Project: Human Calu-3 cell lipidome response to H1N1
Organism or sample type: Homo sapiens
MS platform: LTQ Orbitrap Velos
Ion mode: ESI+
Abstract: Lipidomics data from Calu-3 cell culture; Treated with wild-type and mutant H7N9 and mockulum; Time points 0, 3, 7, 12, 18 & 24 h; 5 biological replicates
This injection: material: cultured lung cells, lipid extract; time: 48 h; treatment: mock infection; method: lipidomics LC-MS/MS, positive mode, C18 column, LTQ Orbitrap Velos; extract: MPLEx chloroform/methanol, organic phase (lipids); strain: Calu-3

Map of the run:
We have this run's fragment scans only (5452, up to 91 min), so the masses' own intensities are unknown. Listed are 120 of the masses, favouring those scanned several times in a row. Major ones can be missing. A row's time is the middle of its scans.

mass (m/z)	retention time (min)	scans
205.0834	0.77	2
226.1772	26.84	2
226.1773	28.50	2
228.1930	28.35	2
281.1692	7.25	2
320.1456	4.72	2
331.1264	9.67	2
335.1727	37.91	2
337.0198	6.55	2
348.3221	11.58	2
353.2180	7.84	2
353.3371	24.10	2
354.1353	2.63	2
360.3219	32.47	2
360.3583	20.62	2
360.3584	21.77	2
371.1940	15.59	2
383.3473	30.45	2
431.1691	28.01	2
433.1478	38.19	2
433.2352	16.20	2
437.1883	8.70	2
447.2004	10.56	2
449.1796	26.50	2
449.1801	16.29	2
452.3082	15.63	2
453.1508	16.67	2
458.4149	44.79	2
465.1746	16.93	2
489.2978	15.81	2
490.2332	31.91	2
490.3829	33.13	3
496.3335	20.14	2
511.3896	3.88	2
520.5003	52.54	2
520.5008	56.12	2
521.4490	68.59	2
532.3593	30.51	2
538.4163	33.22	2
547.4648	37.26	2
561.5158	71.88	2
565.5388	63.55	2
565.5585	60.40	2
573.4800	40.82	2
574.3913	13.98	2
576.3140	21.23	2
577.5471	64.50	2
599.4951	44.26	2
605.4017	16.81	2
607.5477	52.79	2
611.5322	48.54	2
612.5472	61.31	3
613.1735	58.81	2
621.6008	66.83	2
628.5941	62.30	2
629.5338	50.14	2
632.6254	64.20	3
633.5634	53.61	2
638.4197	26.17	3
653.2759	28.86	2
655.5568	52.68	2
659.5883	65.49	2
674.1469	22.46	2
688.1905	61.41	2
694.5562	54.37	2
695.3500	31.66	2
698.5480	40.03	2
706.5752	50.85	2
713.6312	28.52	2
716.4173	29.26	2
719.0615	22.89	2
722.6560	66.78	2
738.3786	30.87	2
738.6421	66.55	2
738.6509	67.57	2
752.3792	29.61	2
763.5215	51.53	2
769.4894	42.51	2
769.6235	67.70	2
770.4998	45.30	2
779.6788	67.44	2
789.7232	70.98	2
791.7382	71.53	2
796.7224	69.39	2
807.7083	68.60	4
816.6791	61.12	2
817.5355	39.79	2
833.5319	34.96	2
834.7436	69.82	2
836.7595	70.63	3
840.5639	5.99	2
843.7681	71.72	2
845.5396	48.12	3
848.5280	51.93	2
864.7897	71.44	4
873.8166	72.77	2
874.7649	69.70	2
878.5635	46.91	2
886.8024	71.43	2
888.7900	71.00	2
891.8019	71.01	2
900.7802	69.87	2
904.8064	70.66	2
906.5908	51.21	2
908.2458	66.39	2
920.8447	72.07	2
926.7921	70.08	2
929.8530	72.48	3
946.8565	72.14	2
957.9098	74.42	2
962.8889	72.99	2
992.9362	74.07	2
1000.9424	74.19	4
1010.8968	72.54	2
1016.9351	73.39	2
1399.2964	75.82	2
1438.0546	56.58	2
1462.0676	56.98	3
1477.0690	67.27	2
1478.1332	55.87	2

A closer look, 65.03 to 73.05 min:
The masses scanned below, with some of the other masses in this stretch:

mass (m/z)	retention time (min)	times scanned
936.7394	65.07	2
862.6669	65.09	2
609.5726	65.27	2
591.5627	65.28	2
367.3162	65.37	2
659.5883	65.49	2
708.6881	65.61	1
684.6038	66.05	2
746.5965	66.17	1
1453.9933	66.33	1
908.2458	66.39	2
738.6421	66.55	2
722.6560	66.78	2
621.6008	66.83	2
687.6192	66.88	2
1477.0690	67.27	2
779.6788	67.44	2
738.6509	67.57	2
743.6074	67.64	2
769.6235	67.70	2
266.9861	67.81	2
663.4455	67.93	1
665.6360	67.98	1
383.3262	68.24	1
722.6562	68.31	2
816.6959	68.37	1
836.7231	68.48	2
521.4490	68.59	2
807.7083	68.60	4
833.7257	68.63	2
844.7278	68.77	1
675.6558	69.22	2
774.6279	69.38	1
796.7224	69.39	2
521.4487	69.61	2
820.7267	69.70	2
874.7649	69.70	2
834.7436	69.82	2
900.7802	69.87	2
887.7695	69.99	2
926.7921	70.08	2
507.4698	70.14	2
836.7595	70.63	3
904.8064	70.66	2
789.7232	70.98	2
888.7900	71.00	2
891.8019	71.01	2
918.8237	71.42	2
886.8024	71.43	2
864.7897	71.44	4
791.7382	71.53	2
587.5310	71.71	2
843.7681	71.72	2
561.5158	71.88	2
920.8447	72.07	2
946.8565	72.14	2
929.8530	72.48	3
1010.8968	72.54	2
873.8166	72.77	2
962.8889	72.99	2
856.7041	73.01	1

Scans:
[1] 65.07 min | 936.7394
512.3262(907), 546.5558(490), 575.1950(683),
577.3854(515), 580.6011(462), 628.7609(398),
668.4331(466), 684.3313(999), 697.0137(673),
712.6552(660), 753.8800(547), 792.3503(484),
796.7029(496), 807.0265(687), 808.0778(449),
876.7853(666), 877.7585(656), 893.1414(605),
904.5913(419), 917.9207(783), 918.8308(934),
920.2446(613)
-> Best ion formula, uncertain: C55H103NO8P+. This scan alone may not settle the call.

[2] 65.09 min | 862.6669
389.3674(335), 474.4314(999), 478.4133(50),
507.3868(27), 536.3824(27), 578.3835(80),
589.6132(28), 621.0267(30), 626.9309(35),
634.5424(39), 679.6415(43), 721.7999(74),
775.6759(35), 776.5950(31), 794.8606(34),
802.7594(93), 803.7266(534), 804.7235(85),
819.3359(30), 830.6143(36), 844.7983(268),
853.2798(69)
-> Ion formula C51H93NO7P+; adduct and structure open. This scan alone may not settle the call. Estimated probability 0.93.
Peaks:
- 389.3674 C26H47NO+•
- 474.4314 C31H56NO2+
- 679.6415 C47H83O2+

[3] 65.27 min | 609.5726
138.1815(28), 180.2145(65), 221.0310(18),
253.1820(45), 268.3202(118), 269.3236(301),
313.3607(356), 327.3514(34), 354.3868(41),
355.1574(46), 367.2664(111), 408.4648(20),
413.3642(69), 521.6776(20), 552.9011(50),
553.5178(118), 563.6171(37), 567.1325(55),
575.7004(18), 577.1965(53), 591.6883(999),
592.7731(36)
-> Best ion formula, uncertain: C39H75O4+. What was isolated is the M+2 isotope of that ion.

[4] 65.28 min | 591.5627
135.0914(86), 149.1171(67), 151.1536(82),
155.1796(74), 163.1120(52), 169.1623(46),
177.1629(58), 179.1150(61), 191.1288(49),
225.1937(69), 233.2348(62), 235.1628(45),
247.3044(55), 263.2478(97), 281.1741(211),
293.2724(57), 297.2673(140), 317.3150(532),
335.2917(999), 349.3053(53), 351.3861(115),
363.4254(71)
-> Small ions: 163.1120 C11H15O+, 155.1796 C11H23+, 149.1171 C7H17O3+, 135.0914 C8H11N2+.

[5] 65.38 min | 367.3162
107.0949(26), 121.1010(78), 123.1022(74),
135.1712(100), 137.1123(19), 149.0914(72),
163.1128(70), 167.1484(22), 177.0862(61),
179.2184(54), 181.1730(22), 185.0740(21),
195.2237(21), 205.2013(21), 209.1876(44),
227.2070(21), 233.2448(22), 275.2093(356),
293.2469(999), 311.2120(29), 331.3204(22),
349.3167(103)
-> Small ions: 149.0914 C5H13N2O3+, 121.1010 C9H13+.

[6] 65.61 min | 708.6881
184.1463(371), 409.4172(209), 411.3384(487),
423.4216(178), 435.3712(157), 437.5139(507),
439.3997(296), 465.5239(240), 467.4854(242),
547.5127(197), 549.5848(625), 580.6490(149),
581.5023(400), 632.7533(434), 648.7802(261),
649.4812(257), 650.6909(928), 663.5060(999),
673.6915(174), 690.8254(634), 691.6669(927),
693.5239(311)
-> Best ion formula, uncertain: C45H90NO4+.

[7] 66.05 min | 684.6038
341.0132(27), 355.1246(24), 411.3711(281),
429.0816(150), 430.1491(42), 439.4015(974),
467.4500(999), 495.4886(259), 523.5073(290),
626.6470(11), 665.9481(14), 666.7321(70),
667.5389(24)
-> Tentative formulas, best first: C43H78N3O3+ 0.13.

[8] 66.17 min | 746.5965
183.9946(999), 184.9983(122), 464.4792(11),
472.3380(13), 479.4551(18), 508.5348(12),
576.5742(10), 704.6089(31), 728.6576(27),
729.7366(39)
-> Best ion formula, uncertain: C42H83NO7P+. What was isolated is the M+2 isotope of that ion.

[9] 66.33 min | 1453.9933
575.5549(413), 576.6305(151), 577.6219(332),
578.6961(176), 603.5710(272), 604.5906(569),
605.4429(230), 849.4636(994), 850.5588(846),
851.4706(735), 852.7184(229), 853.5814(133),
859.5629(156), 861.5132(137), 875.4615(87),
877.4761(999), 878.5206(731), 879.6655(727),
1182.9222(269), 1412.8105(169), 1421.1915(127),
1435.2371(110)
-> Best ion formula, uncertain: C79H146NaO17P2+. What was isolated is the M+2 isotope of that ion.

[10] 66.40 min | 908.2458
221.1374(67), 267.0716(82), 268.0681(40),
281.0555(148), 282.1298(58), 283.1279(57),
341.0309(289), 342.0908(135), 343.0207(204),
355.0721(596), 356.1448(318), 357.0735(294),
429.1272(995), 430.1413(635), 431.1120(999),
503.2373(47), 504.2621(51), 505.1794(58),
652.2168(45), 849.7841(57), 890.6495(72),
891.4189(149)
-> Likely siloxane background ion. This scan alone may not settle the call. Estimated probability 0.93.

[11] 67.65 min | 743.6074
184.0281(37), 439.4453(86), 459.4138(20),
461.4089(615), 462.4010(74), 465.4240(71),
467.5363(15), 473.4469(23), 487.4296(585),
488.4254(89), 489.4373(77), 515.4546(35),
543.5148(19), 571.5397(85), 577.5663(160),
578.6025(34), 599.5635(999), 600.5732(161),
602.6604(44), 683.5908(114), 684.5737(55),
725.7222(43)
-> Tentative formulas, best first: C42H84N2O6P+ 0.16.

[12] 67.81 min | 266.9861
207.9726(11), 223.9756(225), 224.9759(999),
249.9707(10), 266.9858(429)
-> Likely inorganic or metal-containing ion. Estimated probability 0.80.

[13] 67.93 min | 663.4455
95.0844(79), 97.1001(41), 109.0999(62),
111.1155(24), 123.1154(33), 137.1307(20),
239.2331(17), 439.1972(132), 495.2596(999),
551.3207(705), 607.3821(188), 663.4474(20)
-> Tentative formulas, best first: C38H63O9+ 0.46. Neutral losses: C4H8 to 607.3821.

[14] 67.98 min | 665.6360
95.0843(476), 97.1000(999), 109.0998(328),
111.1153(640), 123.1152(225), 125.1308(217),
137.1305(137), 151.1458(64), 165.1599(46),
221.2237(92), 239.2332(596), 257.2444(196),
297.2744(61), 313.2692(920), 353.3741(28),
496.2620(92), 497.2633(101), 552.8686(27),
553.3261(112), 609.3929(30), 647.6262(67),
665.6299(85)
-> Likely inorganic or metal-containing ion. This scan alone may not settle the call. Estimated probability 0.74.

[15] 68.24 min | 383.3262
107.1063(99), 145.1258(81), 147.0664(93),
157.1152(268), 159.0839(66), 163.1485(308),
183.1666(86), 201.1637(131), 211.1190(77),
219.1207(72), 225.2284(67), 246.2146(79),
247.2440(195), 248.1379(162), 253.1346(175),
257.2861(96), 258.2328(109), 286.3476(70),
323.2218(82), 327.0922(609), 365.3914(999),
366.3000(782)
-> Neutral losses: NH3 to 366.3000. Small ions: 163.1485 C12H19+.

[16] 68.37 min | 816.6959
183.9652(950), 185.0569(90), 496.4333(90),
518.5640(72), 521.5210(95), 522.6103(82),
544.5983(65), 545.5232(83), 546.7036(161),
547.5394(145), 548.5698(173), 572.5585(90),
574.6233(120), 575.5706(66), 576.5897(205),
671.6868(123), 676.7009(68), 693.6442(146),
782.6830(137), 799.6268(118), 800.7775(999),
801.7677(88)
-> Best ion formula, uncertain: C46H95N3O6P+. This scan alone may not settle the call.

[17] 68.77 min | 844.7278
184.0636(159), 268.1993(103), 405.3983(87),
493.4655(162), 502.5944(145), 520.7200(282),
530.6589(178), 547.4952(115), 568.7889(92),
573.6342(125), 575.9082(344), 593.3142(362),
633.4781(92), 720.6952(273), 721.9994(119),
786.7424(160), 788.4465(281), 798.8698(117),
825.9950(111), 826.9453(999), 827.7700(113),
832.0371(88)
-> Best ion formula, uncertain: C53H96NO6+. What was isolated is the M+2 isotope of that ion.

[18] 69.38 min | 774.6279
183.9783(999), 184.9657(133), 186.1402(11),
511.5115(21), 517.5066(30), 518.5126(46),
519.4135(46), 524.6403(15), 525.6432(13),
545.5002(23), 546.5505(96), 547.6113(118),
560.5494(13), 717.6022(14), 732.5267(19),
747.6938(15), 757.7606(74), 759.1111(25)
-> Best ion formula, uncertain: C44H87NO7P+. What was isolated is the M+2 isotope of that ion.

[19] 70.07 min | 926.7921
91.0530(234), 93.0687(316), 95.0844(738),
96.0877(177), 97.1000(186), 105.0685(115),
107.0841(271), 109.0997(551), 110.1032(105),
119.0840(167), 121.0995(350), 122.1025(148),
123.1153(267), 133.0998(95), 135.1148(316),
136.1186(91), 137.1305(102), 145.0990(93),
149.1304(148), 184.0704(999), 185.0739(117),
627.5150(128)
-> No annotation.

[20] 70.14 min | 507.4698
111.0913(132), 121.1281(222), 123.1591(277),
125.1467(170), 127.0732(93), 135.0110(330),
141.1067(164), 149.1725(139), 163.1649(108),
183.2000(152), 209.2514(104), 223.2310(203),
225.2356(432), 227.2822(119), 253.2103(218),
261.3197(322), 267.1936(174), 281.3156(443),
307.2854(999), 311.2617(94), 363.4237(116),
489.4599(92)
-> Small ions: 111.0913 C6H11N2+.

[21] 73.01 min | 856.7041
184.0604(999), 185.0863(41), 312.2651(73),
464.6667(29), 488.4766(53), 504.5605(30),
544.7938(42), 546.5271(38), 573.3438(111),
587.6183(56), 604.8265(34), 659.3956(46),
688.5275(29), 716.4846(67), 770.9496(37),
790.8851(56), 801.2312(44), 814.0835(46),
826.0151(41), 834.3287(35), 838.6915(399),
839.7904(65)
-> Best ion formula, uncertain: C53H94NO7+. Estimated probability 0.53.
Peaks:
- 184.0604 C8H10NO4+
- 838.6915 C53H92NO6+

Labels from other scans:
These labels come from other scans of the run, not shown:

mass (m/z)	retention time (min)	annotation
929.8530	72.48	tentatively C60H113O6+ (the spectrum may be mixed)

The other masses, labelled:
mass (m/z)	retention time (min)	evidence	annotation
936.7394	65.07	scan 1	tentatively C55H103NO8P+
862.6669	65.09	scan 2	probably C51H93NO7P+
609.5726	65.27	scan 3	perhaps an isotope peak of C39H75O4+
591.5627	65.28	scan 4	unassigned
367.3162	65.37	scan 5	unassigned
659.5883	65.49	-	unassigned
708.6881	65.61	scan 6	tentatively C45H90NO4+
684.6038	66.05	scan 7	unassigned
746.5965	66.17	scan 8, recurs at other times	perhaps an isotope peak of C42H83NO7P+ (perhaps background, or a peak's tail)
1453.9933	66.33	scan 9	perhaps an isotope peak of C79H146NaO17P2+
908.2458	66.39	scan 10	probably a siloxane background ion
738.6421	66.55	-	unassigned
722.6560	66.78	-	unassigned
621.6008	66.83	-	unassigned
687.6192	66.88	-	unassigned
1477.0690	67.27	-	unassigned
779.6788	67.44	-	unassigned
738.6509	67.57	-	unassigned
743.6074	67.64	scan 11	unassigned
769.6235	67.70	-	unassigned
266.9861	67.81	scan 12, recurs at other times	probably an inorganic or metal-containing ion (perhaps background, or a peak's tail)
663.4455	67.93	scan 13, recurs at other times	unassigned (perhaps background, or a peak's tail)
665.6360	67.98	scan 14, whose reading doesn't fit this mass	unassigned
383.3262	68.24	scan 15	unassigned
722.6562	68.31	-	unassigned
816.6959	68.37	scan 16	tentatively C46H95N3O6P+
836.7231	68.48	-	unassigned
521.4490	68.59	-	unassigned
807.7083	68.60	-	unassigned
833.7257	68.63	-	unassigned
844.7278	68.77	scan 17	perhaps an isotope peak of C53H96NO6+
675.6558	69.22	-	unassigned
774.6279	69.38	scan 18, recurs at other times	perhaps an isotope peak of C44H87NO7P+ (perhaps background, or a peak's tail)
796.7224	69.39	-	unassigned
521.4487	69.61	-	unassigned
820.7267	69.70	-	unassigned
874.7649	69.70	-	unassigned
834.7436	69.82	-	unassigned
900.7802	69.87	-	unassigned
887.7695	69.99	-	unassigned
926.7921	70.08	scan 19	unassigned
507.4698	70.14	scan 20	unassigned
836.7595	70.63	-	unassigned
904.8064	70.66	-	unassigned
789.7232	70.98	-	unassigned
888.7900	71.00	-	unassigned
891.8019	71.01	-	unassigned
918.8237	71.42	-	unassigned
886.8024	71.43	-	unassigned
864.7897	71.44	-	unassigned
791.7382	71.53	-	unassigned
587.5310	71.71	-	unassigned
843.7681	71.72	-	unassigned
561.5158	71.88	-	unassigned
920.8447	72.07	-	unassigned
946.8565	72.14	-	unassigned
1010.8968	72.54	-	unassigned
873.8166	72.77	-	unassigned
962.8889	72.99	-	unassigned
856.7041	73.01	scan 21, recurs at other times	tentatively C53H94NO7+ (perhaps background, or a peak's tail)